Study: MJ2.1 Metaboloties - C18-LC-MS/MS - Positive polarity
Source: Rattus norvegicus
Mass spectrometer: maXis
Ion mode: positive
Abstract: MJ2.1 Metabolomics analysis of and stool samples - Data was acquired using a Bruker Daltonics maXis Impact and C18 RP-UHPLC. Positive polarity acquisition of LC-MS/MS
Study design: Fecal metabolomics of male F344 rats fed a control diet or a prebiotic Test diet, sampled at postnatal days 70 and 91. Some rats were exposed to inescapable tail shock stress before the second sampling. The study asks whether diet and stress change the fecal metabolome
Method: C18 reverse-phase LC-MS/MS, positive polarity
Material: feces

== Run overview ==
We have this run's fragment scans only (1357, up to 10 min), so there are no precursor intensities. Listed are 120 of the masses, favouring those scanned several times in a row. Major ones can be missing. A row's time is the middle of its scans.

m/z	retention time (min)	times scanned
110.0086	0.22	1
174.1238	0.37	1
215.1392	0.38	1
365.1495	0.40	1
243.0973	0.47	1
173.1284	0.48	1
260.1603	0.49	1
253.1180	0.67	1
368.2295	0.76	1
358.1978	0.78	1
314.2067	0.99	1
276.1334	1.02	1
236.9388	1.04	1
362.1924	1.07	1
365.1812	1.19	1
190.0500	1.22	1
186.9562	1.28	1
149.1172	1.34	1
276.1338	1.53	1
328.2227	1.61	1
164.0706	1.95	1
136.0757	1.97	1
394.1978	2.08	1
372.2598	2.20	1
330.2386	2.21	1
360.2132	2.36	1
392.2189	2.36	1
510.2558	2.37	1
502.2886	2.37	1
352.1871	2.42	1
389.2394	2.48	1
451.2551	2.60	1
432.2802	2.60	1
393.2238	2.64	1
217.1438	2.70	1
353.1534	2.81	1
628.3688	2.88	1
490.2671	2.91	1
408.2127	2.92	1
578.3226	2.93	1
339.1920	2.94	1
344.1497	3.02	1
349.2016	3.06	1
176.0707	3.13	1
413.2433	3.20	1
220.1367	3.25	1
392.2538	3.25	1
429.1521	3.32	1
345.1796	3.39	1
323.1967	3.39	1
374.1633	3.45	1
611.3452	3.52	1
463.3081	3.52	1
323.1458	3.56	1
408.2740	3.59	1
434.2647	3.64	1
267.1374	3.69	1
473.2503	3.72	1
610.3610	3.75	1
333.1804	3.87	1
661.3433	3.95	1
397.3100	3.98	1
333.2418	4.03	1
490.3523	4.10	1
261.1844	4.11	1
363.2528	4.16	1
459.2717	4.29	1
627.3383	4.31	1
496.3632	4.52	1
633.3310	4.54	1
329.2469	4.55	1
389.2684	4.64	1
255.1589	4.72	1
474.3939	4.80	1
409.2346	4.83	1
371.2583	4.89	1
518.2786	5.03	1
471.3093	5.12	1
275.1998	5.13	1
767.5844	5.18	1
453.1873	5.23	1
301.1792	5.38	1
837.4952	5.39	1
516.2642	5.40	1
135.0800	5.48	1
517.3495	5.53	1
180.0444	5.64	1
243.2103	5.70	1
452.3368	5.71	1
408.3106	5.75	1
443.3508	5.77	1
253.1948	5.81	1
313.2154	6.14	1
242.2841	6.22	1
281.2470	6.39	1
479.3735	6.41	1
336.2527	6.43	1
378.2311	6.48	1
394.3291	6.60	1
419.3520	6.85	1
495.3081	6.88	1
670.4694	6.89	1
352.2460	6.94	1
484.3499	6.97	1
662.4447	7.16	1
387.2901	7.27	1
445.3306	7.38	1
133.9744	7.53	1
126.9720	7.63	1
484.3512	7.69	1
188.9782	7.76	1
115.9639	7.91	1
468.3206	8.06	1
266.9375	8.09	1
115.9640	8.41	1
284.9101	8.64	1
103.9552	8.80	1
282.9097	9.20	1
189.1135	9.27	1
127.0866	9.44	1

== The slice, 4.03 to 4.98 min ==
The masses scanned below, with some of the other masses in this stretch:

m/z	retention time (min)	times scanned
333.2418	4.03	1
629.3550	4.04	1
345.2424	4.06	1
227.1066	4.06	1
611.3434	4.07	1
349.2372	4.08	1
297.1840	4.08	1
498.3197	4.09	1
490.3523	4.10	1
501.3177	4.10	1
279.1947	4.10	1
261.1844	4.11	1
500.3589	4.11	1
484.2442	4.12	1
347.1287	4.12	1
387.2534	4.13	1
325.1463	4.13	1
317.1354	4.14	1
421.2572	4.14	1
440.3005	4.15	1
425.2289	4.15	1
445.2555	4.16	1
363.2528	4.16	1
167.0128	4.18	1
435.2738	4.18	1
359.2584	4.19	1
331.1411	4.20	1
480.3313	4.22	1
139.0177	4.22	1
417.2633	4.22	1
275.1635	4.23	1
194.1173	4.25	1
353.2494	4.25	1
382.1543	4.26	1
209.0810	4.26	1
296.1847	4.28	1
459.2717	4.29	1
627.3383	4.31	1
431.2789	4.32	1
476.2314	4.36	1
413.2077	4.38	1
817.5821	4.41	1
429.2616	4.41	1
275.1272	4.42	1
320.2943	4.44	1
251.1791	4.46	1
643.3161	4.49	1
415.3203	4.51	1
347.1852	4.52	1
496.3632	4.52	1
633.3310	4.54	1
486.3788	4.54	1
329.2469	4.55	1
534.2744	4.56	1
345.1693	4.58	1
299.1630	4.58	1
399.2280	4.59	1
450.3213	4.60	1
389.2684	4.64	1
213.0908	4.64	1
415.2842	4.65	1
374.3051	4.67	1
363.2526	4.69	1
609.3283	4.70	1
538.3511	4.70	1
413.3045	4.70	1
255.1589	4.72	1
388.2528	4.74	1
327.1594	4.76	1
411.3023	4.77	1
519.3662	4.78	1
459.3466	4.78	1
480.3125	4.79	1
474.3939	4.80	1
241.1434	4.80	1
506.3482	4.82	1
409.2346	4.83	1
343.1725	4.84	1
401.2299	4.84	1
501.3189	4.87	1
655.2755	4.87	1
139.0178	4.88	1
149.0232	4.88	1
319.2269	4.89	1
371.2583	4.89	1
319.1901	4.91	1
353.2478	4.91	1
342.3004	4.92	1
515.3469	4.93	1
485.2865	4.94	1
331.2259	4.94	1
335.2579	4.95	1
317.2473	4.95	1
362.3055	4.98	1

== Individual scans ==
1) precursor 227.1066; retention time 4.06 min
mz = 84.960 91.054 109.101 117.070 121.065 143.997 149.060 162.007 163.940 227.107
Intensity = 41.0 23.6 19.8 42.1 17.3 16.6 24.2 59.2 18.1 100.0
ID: Composition C15H15O2+; not identified further.

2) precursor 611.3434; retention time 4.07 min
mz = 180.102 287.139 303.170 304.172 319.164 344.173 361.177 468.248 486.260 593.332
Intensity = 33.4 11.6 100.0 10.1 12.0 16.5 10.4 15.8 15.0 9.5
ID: C33H47N4O7+; most likely C33H46N4O7 as [M+H]+. No structure assigned. Likely class: Tetrapyrroles and derivatives.
Assigned peaks:
- 593.332: C33H45N4O6+ (H2O lost)
- 486.260: C26H36N3O6+
- 468.248: C26H34N3O5+
- 361.177: C19H25N2O5+
- 344.173: C19H24N2O4+•
- 319.164: C17H23N2O4+
- 303.170: C17H23N2O3+
- 287.139: C16H19N2O3+
- 180.102: C10H14NO2+

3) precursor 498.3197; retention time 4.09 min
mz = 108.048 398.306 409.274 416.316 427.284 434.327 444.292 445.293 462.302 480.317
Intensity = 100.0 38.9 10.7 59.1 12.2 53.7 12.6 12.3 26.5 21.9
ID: Tentative composition C28H45NNaO5+. Another ion of the same compound would help confirm this.
Assigned peaks:
- 434.327: C26H44NO4+ (C2HNaO lost)
- 416.316: C26H42NO3+ (C2H3NaO2 lost)
- 409.274: C27H37O3+
- 398.306: C26H40NO2+

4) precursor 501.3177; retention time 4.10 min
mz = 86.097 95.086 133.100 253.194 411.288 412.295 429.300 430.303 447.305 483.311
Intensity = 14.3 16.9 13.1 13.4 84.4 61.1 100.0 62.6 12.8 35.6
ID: Fragments with one fitting formula: 133.100 C10H13+, 95.086 C7H11+, 86.097 C5H12N+.

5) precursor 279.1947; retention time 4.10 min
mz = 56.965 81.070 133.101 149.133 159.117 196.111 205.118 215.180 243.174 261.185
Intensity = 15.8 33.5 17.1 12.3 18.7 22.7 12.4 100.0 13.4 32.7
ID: Composition C17H27O3+; not identified further.
Assigned peaks:
- 261.185: C17H25O2+ (H2O lost)
- 243.174: C17H23O+ (2 H2O lost)
- 215.180: C16H23+ (CH2O2 + H2O lost)
- 159.117: C12H15+
- 149.133: C11H17+
- 133.101: C10H13+
- 81.070: C6H9+

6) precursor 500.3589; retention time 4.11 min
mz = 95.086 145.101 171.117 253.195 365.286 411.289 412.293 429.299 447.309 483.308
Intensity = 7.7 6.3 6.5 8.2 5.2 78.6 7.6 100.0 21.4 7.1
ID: [M+NH4]+ of C27H46O7; a weak lead is CC(CCC(=O)C(O)C(O)CO)C1CCC2C3C(O)CC4CC(O)CCC4(C)C3CC(O)C12C or something close to it. Likely class: Steroids and steroid derivatives.
Assigned peaks:
- 447.309: C27H43O5+ (2 H2O + NH3 lost)
- 429.299: C27H41O4+
- 411.289: C27H39O3+
- 253.195: C19H25+
- 171.117: C13H15+
- 145.101: C11H13+
- 95.086: C7H11+

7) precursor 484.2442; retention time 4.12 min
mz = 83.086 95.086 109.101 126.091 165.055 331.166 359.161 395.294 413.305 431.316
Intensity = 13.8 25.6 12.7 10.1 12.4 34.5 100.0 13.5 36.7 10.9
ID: Tentative composition C26H34N3O6+.
Assigned peaks:
- 359.161: C19H23N2O5+
- 331.166: C18H23N2O4+
- 165.055: C9H9O3+
- 126.091: C7H12NO+
- 109.101: C8H13+
- 95.086: C7H11+
- 83.086: C6H11+

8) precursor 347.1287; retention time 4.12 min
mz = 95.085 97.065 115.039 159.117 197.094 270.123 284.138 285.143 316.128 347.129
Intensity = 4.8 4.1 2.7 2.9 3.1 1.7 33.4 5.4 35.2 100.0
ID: Fragments with one fitting formula: 159.117 C12H15+, 115.039 C5H7O3+, 97.065 C6H9O+, 95.085 C7H11+.

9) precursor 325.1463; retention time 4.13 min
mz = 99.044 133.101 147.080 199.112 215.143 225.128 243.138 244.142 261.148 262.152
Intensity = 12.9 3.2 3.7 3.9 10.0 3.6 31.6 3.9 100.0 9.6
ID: Ranked ion formulas (unconfirmed): C17H25O4S+, score 0.78. The first would be C17H24O4S as [M+H]+. Under C17H25O4S+: assigned product ions: 261.148 C16H21O3+, 243.138 C16H19O2+, 215.143 C15H19O+, 99.044 C5H7O2+.

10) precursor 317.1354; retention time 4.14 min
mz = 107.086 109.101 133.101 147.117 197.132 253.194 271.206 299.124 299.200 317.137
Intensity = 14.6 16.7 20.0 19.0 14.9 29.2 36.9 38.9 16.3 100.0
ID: C16H22NaO5+; most likely C16H22O5 as [M+Na]+. No structure assigned.
Assigned peaks:
- 317.137: C16H22NaO5+ (precursor)
- 299.124: C16H20NaO4+ (H2O lost)
- 197.132: C15H17+
- 147.117: C11H15+
- 133.101: C10H13+
- 109.101: C8H13+
- 107.086: C8H11+

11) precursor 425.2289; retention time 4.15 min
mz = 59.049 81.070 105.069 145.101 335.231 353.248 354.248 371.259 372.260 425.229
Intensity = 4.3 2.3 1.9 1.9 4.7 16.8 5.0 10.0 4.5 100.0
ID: [M+Na]+ of C24H34O5; a weak lead is Dehydrocholic acid, CC(CCC(=O)O)C1CCC2C3C(=O)CC4CC(=O)CCC4(C)C3CC(=O)C12C or something close to it.
Structure candidates for C24H34O5 [M+Na]+, most likely first:
- 0.11 Dehydrocholic acid, CC(CCC(=O)O)C1CCC2C3C(=O)CC4CC(=O)CCC4(C)C3CC(=O)C12C
- 0.08 Telocinobufagin, CC12CCC(O)CC1(O)CCC1C2CCC2(C)C(c3ccc(=O)oc3)CCC12O
- 0.08 Gamabufotalin, CC12CCC(O)CC1CCC1C2C(O)CC2(C)C(c3ccc(=O)oc3)CCC12O
- 0.06 12alpha-hydroxybufalin, CC12CCC(O)CC1CCC1C2CC(O)C2(C)C(c3ccc(=O)oc3)CCC12O
- 0.05 Bufogenin B, CC12CCC(O)CC1CCC1C2CCC2(C)C(c3ccc(=O)oc3)C(O)CC12O
- 0.62 none of these
Assigned peaks:
- 425.229: C24H34NaO5+ (precursor)
- 145.101: C11H13+
- 105.069: C8H9+
- 81.070: C6H9+
- 59.049: C3H7O+

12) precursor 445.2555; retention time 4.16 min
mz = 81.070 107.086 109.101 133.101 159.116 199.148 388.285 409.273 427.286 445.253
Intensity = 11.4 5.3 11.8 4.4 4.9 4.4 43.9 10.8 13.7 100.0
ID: Fragments with one fitting formula: 159.116 C12H15+, 133.101 C10H13+, 109.101 C8H13+, 107.086 C8H11+, 81.070 C6H9+.

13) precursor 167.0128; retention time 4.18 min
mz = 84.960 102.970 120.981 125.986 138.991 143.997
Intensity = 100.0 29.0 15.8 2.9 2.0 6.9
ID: Reads as inorganic or metal-containing ion.

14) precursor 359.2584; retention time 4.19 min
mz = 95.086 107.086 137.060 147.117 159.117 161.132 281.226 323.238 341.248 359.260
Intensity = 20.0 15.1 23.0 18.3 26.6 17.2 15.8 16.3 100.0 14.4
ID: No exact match. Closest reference: Deoxycholic acid, CC(CCC(=O)O)C1CCC2C3CCC4CC(O)CCC4(C)C3CC(O)C12C ([M+H-H2O]+ 375.2894), shifted by -16.0313 (-CH4). Ion formula C23H35O3+. The scaffold is a hypothesis.
Assigned peaks:
- 359.260: C23H35O3+ (precursor)
- 341.248: C23H33O2+ (H2O lost)
- 323.238: C23H31O+ (2 H2O lost)
- 161.132: C12H17+
- 159.117: C12H15+
- 147.117: C11H15+
- 107.086: C8H11+
- 95.086: C7H11+

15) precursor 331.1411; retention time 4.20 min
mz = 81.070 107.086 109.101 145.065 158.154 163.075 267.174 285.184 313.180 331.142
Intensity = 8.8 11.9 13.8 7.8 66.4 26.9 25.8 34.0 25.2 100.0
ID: Fragments with one fitting formula: 158.154 C9H20NO+, 109.101 C8H13+, 107.086 C8H11+, 81.070 C6H9+.

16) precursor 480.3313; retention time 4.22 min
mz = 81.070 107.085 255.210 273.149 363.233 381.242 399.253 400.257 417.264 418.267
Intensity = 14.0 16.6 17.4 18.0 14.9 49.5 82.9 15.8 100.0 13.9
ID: C27H46NO6+; most likely C27H42O6 as [M+NH4]+. No structure assigned.
Assigned peaks:
- 417.264: C25H37O5+
- 399.253: C25H35O4+
- 381.242: C25H33O3+
- 363.233: C25H31O2+
- 255.210: C19H27+
- 107.085: C8H11+
- 81.070: C6H9+

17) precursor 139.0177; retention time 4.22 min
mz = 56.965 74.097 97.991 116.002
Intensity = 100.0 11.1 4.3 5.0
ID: Reads as inorganic or metal-containing ion.

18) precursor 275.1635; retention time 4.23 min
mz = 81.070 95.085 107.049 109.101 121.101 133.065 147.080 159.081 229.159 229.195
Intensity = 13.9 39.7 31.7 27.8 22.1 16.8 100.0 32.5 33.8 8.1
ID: Composition C17H23O3+; not identified further.
Assigned peaks:
- 229.159: C16H21O+ (CH2O2 lost)
- 159.081: C11H11O+
- 147.080: C10H11O+
- 133.065: C9H9O+
- 121.101: C9H13+
- 109.101: C8H13+
- 107.049: C7H7O+
- 95.085: C7H11+
- 81.070: C6H9+

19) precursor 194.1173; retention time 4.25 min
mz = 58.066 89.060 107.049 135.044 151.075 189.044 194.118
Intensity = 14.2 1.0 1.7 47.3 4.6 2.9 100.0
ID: Tentatively (4-carboxyphenyl)methyl-trimethylazanium, C[N+](C)(C)Cc1ccc(C(=O)O)cc1 (C11H16NO2, [M]+).
Structure candidates for C11H16NO2 [M]+, most likely first:
- 0.57 (4-carboxyphenyl)methyl-trimethylazanium, C[N+](C)(C)Cc1ccc(C(=O)O)cc1
- 0.06 (3-carboxyphenyl)methyl-trimethylazanium, C[N+](C)(C)Cc1cccc(C(=O)O)c1
- 0.37 none of these
Assigned peaks:
- 194.118: C11H16NO2+ (precursor)
- 151.075: C9H11O2+ (C2H5N lost)
- 135.044: C8H7O2+ (C3H9N lost)
- 58.066: C3H8N+

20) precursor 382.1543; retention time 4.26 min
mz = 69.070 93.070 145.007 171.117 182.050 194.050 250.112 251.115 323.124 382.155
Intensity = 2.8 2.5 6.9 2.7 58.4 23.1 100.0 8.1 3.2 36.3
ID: [M+H]+ of C16H23N5O4S, probably CSc1nc(NCC=C(C)C)c2ncn(C3OC(CO)C(O)C3O)c2n1. Likely class: Purine nucleosides.
Structure candidates for C16H23N5O4S [M+H]+, most likely first:
- 0.73 CSc1nc(NCC=C(C)C)c2ncn(C3OC(CO)C(O)C3O)c2n1
- 0.27 none of these
Assigned peaks:
- 382.155: C16H24N5O4S+ (precursor)
- 250.112: C11H16N5S+ (piece *n1cnc2c(NCC=C(C)C)nc(SC)nc21)
- 194.050: C7H8N5S+
- 182.050: C6H8N5S+
- 145.007: C4H5N2O2S+

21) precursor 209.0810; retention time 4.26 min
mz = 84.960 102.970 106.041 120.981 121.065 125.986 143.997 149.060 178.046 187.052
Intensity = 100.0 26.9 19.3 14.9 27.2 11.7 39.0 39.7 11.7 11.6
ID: Tentative composition C11H13O4+. This spectrum alone may not be enough to confirm it. Much of the strong signal is not assigned to this ion.

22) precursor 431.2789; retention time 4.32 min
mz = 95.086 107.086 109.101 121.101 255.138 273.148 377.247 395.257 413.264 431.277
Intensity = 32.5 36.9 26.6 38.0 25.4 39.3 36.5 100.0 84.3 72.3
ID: Composition C26H39O5+; not identified further.
Assigned peaks:
- 431.277: C26H39O5+ (precursor)
- 395.257: C26H35O3+ (2 H2O lost)
- 377.247: C26H33O2+ (3 H2O lost)
- 273.148: C17H21O3+
- 255.138: C17H19O2+
- 121.101: C9H13+
- 109.101: C8H13+
- 107.086: C8H11+
- 95.086: C7H11+

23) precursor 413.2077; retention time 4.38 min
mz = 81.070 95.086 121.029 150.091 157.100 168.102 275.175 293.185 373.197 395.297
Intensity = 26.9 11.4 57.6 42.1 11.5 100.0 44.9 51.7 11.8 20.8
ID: Composition C23H29N2O5+; not identified further. A better scan would help confirm this.
Assigned peaks:
- 293.185: C16H25N2O3+
- 275.175: C16H23N2O2+
- 168.102: C9H14NO2+
- 157.100: C12H13+
- 150.091: C9H12NO+
- 121.029: C7H5O2+
- 95.086: C7H11+
- 81.070: C6H9+

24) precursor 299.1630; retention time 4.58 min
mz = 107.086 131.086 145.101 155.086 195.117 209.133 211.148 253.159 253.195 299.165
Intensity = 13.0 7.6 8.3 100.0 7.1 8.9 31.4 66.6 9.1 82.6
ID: Composition C19H23O3+; not identified further.
Structure candidates for C19H22O3 [M+H]+, most likely first:
- 0.07 CC(=O)c1ccc2c(c1)C1C(=O)OCC3(C)CCCC2(C)C13
- 0.04 CC(C)c1ccc2c(c1)C(=O)CC1C3(C)CCCC21OC3=O
- 0.89 none of these
Assigned peaks:
- 299.165: C19H23O3+ (precursor)
- 253.159: C18H21O+ (CH2O2 lost)
- 211.148: C16H19+ (C3H4O3 lost)
- 209.133: C16H17+ (C3H6O3 lost)
- 195.117: C15H15+
- 155.086: C12H11+
- 145.101: C11H13+
- 131.086: C10H11+
- 107.086: C8H11+

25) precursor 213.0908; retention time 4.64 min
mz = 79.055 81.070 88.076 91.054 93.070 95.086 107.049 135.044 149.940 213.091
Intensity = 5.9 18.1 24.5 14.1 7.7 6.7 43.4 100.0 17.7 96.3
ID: Tentatively Pinosylvin, Oc1cc(O)cc(C=Cc2ccccc2)c1 (C14H12O2, [M+H]+).
Structure candidates for C14H12O2 [M+H]+, most likely first:
- 0.56 Pinosylvin, Oc1cc(O)cc(C=Cc2ccccc2)c1
- 0.04 2-phenyl-2,3-dihydro-1-benzofuran-4-ol, Oc1cccc2c1CC(c1ccccc1)O2
- 0.40 none of these
Assigned peaks:
- 213.091: C14H13O2+ (precursor)
- 135.044: C8H7O2+ (C6H6 lost)
- 107.049: C7H7O+
- 93.070: C7H9+
- 91.054: C7H7+
- 81.070: C6H9+
- 79.055: C6H7+

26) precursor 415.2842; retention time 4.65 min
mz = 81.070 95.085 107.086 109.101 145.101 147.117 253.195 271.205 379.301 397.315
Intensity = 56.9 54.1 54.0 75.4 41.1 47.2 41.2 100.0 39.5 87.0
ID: Composition C26H39O4+; not identified further.
Assigned peaks:
- 271.205: C19H27O+
- 253.195: C19H25+
- 147.117: C11H15+
- 145.101: C11H13+
- 109.101: C8H13+
- 107.086: C8H11+
- 95.085: C7H11+
- 81.070: C6H9+

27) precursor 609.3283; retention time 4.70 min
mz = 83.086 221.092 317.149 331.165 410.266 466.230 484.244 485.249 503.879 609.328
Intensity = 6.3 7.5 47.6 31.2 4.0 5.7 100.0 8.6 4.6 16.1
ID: C33H45N4O7+; most likely C33H44N4O7 as [M+H]+. No structure assigned. Likely class: Tetrapyrroles and derivatives.
Assigned peaks:
- 609.328: C33H45N4O7+ (precursor)
- 484.244: C26H34N3O6+
- 410.266: C21H36N3O5+
- 331.165: C18H23N2O4+
- 317.149: C17H21N2O4+
- 221.092: C11H13N2O3+
- 83.086: C6H11+

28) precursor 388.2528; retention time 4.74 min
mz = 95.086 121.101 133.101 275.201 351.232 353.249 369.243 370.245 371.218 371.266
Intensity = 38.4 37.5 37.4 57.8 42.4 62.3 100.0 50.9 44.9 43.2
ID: Fragments with one fitting formula: 133.101 C10H13+, 121.101 C9H13+, 95.086 C7H11+.

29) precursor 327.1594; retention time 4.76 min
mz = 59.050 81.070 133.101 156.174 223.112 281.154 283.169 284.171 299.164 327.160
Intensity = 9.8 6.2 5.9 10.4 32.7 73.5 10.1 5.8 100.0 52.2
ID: Composition C20H23O4+; not identified further.
Structure candidates, most likely first:
- 0.32 CC12CCCC3(C)C1=C(OC2=O)C(=O)c1cc(C(C)(C)O)ccc13 as [M+H]+
- 0.06 Cc1c2c3c(cc(=O)c1C)CCC14C(=O)OC(CC1C)C(C2)C34O as [M+H]+
- 0.05 CC1(C(=O)O)CCCC2(C)C1=C(O)C(=O)c1cc(C(C)(C)O)ccc12 as [M+H-H2O]+
- 0.05 Cc1cc(=O)c(C)c2c3c1CC1C4CC(C)C(CC2)(C(=O)O4)C31O as [M+H]+
- 0.52 none of these
Assigned peaks:
- 327.160: C20H23O4+ (precursor)
- 299.164: C19H23O3+ (CO lost)
- 283.169: C19H23O2+ (CO2 lost)
- 281.154: C19H21O2+ (CH2O2 lost)
- 223.112: C16H15O+
- 133.101: C10H13+
- 81.070: C6H9+
- 59.050: C3H7O+

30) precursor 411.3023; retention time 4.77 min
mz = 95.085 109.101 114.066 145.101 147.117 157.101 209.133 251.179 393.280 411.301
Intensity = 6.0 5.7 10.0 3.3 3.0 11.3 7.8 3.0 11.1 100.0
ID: Fragments with one fitting formula: 157.101 C12H13+, 147.117 C11H15+, 145.101 C11H13+, 114.066 C4H8N3O+, 109.101 C8H13+, 95.085 C7H11+.

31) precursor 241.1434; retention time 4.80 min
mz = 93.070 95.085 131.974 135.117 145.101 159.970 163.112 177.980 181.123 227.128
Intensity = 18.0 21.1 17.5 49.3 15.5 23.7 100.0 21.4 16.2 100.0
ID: C13H21O4+; most likely C13H20O4 as [M+H]+. No structure assigned.
Assigned peaks:
- 227.128: C12H19O4+ (CH2 lost)
- 181.123: C11H17O2+ (C2H4O2 lost)
- 163.112: C11H15O+ (C2H6O3 lost)
- 145.101: C11H13+
- 135.117: C10H15+
- 95.085: C7H11+
- 93.070: C7H9+

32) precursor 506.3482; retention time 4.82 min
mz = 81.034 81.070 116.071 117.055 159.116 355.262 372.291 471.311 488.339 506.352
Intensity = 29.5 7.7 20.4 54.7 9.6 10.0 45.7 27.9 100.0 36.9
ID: Composition C29H48NO6+; not identified further. Likely class: Steroids and steroid derivatives.
Assigned peaks:
- 506.352: C29H48NO6+ (precursor)
- 488.339: C29H46NO5+ (H2O lost)
- 471.311: C29H43O5+ (H2O + NH3 lost)
- 372.291: C24H38NO2+
- 355.262: C24H35O2+
- 159.116: C12H15+
- 117.055: C5H9O3+
- 116.071: C5H10NO2+
- 81.070: C6H9+
- 81.034: C5H5O+

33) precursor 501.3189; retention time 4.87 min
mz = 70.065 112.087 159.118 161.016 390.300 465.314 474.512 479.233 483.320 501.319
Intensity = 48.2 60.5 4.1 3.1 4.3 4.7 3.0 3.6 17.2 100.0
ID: Fragments with one fitting formula: 159.118 C12H15+, 112.087 C5H10N3+, 70.065 C4H8N+. Often a marker: 70.065 (proline immonium); isomers are possible.

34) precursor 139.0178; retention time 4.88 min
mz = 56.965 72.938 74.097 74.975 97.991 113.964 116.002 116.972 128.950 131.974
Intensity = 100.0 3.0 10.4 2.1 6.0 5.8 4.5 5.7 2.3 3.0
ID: Reads as inorganic or metal-containing ion.

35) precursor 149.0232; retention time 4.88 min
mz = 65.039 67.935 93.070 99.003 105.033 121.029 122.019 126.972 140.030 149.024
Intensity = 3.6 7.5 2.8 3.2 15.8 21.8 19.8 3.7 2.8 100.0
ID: Composition C8H5O3+; not identified further. A better scan would help confirm this.

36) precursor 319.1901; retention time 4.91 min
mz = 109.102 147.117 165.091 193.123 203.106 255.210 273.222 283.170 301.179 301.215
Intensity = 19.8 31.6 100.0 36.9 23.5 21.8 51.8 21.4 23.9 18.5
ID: Composition C19H27O4+; not identified further. A better scan would help confirm this.
Assigned peaks:
- 301.179: C19H25O3+ (H2O lost)
- 283.170: C19H23O2+ (2 H2O lost)
- 203.106: C13H15O2+
- 193.123: C12H17O2+
- 165.091: C10H13O2+
- 147.117: C11H15+
- 109.102: C8H13+

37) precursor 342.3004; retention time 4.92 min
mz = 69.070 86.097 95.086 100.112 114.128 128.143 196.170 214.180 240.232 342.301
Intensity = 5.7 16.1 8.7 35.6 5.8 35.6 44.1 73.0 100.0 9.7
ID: Composition C20H40NO3+; not identified further.
Assigned peaks:
- 342.301: C20H40NO3+ (precursor)
- 240.232: C15H30NO+
- 214.180: C12H24NO2+
- 196.170: C12H22NO+
- 128.143: C8H18N+
- 114.128: C7H16N+
- 100.112: C6H14N+
- 95.086: C7H11+
- 86.097: C5H12N+
- 69.070: C5H9+

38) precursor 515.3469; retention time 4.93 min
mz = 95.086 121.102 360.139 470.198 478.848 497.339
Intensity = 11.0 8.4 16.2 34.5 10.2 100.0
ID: Tentative composition C30H47N2O5+. A better scan would help confirm this.
Assigned peaks:
- 497.339: C30H45N2O4+ (H2O lost)
- 121.102: C9H13+
- 95.086: C7H11+

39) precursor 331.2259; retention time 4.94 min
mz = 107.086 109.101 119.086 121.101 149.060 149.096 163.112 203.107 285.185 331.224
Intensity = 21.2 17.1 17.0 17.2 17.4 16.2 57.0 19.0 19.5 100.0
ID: Precursor loses C2H6O to 285.185. Ranked ion formulas (unconfirmed): C21H31O3+, score 0.79. Under C21H31O3+: assigned ions: 285.185 C19H25O2+, 203.107 C13H15O2+, 163.112 C11H15O+, 149.096 C10H13O+, 149.060 C9H9O2+, 121.101 C9H13+, 119.086 C9H11+, 109.101 C8H13+, 107.086 C8H11+.

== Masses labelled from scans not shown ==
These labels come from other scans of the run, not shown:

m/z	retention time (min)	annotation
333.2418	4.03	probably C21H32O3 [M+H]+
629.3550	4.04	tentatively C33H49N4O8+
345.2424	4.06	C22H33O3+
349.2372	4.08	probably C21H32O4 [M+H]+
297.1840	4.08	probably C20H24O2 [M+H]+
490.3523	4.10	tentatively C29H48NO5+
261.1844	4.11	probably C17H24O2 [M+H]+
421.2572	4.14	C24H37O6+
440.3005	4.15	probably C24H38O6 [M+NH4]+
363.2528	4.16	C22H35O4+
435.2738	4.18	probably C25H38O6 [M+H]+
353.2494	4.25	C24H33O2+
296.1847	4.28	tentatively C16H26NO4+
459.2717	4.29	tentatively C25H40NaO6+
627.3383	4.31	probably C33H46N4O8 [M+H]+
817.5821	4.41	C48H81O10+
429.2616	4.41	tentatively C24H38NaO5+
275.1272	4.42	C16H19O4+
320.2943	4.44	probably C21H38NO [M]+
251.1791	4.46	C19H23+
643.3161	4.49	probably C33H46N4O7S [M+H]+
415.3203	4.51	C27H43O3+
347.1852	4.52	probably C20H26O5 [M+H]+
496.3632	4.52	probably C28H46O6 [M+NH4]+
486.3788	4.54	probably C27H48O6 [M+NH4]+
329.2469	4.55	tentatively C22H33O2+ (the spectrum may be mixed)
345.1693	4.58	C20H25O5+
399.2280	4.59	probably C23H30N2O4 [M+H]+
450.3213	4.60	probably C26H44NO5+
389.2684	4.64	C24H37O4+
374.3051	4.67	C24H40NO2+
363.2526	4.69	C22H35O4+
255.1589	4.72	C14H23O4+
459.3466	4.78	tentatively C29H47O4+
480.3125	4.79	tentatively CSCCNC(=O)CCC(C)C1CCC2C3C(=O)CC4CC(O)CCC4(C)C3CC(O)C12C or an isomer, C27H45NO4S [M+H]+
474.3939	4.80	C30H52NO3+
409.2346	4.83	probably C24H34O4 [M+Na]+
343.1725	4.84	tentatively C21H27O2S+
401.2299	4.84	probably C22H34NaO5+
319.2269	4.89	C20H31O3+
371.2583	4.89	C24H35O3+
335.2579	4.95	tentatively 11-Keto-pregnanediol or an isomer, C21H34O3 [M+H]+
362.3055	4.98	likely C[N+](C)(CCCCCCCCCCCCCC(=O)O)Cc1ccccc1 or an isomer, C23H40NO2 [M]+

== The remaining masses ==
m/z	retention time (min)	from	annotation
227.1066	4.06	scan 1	probably C15H15O2+
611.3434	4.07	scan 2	probably C33H46N4O7 [M+H]+
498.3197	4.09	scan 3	tentatively C28H45NNaO5+
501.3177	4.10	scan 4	unknown
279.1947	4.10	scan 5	C17H27O3+
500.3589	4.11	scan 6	tentatively CC(CCC(=O)C(O)C(O)CO)C1CCC2C3C(O)CC4CC(O)CCC4(C)C3CC(O)C12C or an isomer, C27H46O7 [M+NH4]+
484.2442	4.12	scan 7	tentatively C26H34N3O6+
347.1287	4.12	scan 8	unknown
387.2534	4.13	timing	probably [M+H-2H2O]+ of the molecule that gives 440.3005 (C24H38O6)
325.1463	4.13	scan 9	unknown
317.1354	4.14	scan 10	probably C16H22O5 [M+Na]+
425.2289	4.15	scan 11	tentatively Dehydrocholic acid or an isomer, C24H34O5 [M+Na]+
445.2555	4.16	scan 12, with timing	probably [M+Na]+ of the molecule that gives 440.3005 (C24H38O6)
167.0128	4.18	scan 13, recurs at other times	probably an inorganic or metal-containing ion (perhaps background, or a peak's tail)
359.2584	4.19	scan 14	C23H35O3+
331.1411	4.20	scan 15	unknown
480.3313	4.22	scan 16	probably C27H42O6 [M+NH4]+
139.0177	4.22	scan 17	probably an inorganic or metal-containing ion
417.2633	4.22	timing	probably [M+H-H2O]+ of the molecule that gives 435.2738 (C25H38O6)
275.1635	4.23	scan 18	C17H23O3+
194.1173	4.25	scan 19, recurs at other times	tentatively (4-carboxyphenyl)methyl-trimethylazanium, C11H16NO2 [M]+, usually a lab contaminant (perhaps background, or a peak's tail)
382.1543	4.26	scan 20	likely CSc1nc(NCC=C(C)C)c2ncn(C3OC(CO)C(O)C3O)c2n1, C16H23N5O4S [M+H]+
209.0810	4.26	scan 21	tentatively C11H13O4+ (the spectrum may be mixed)
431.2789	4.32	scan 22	C26H39O5+
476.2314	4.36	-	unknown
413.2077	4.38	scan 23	probably C23H29N2O5+
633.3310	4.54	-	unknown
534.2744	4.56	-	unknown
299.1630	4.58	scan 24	C19H23O3+
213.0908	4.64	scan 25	tentatively Pinosylvin, C14H12O2 [M+H]+
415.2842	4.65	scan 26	C26H39O4+
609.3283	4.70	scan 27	probably C33H44N4O7 [M+H]+
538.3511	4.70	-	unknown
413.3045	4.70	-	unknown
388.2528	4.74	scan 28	unknown
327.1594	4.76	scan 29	C20H23O4+
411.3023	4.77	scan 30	unknown
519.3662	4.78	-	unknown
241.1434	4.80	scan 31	probably C13H20O4 [M+H]+
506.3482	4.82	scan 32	C29H48NO6+
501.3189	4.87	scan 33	unknown
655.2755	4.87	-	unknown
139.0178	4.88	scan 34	probably an inorganic or metal-containing ion
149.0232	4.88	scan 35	probably C8H5O3+
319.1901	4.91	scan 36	probably C19H27O4+
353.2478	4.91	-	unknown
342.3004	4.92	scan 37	C20H40NO3+
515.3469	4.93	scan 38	tentatively C30H47N2O5+
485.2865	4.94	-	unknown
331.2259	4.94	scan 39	unknown
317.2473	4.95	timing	probably [M+H-H2O]+ of the molecule that gives 335.2579 (tentatively 11-Keto-pregnanediol or an isomer)

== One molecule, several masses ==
- At 4.15 min, 3 masses probably come from one molecule, C24H38O6: 440.3005 [M+NH4]+, 445.2555 [M+Na]+ and 387.2534 [M+H-2H2O]+.
- At 4.18 min, 2 masses probably come from one molecule, C25H38O6: 435.2738 [M+H]+ and 417.2633 [M+H-H2O]+.
- At 4.95 min, 2 masses probably come from one molecule, tentatively 11-Keto-pregnanediol or an isomer (C21H34O3): 335.2579 [M+H]+ and 317.2473 [M+H-H2O]+.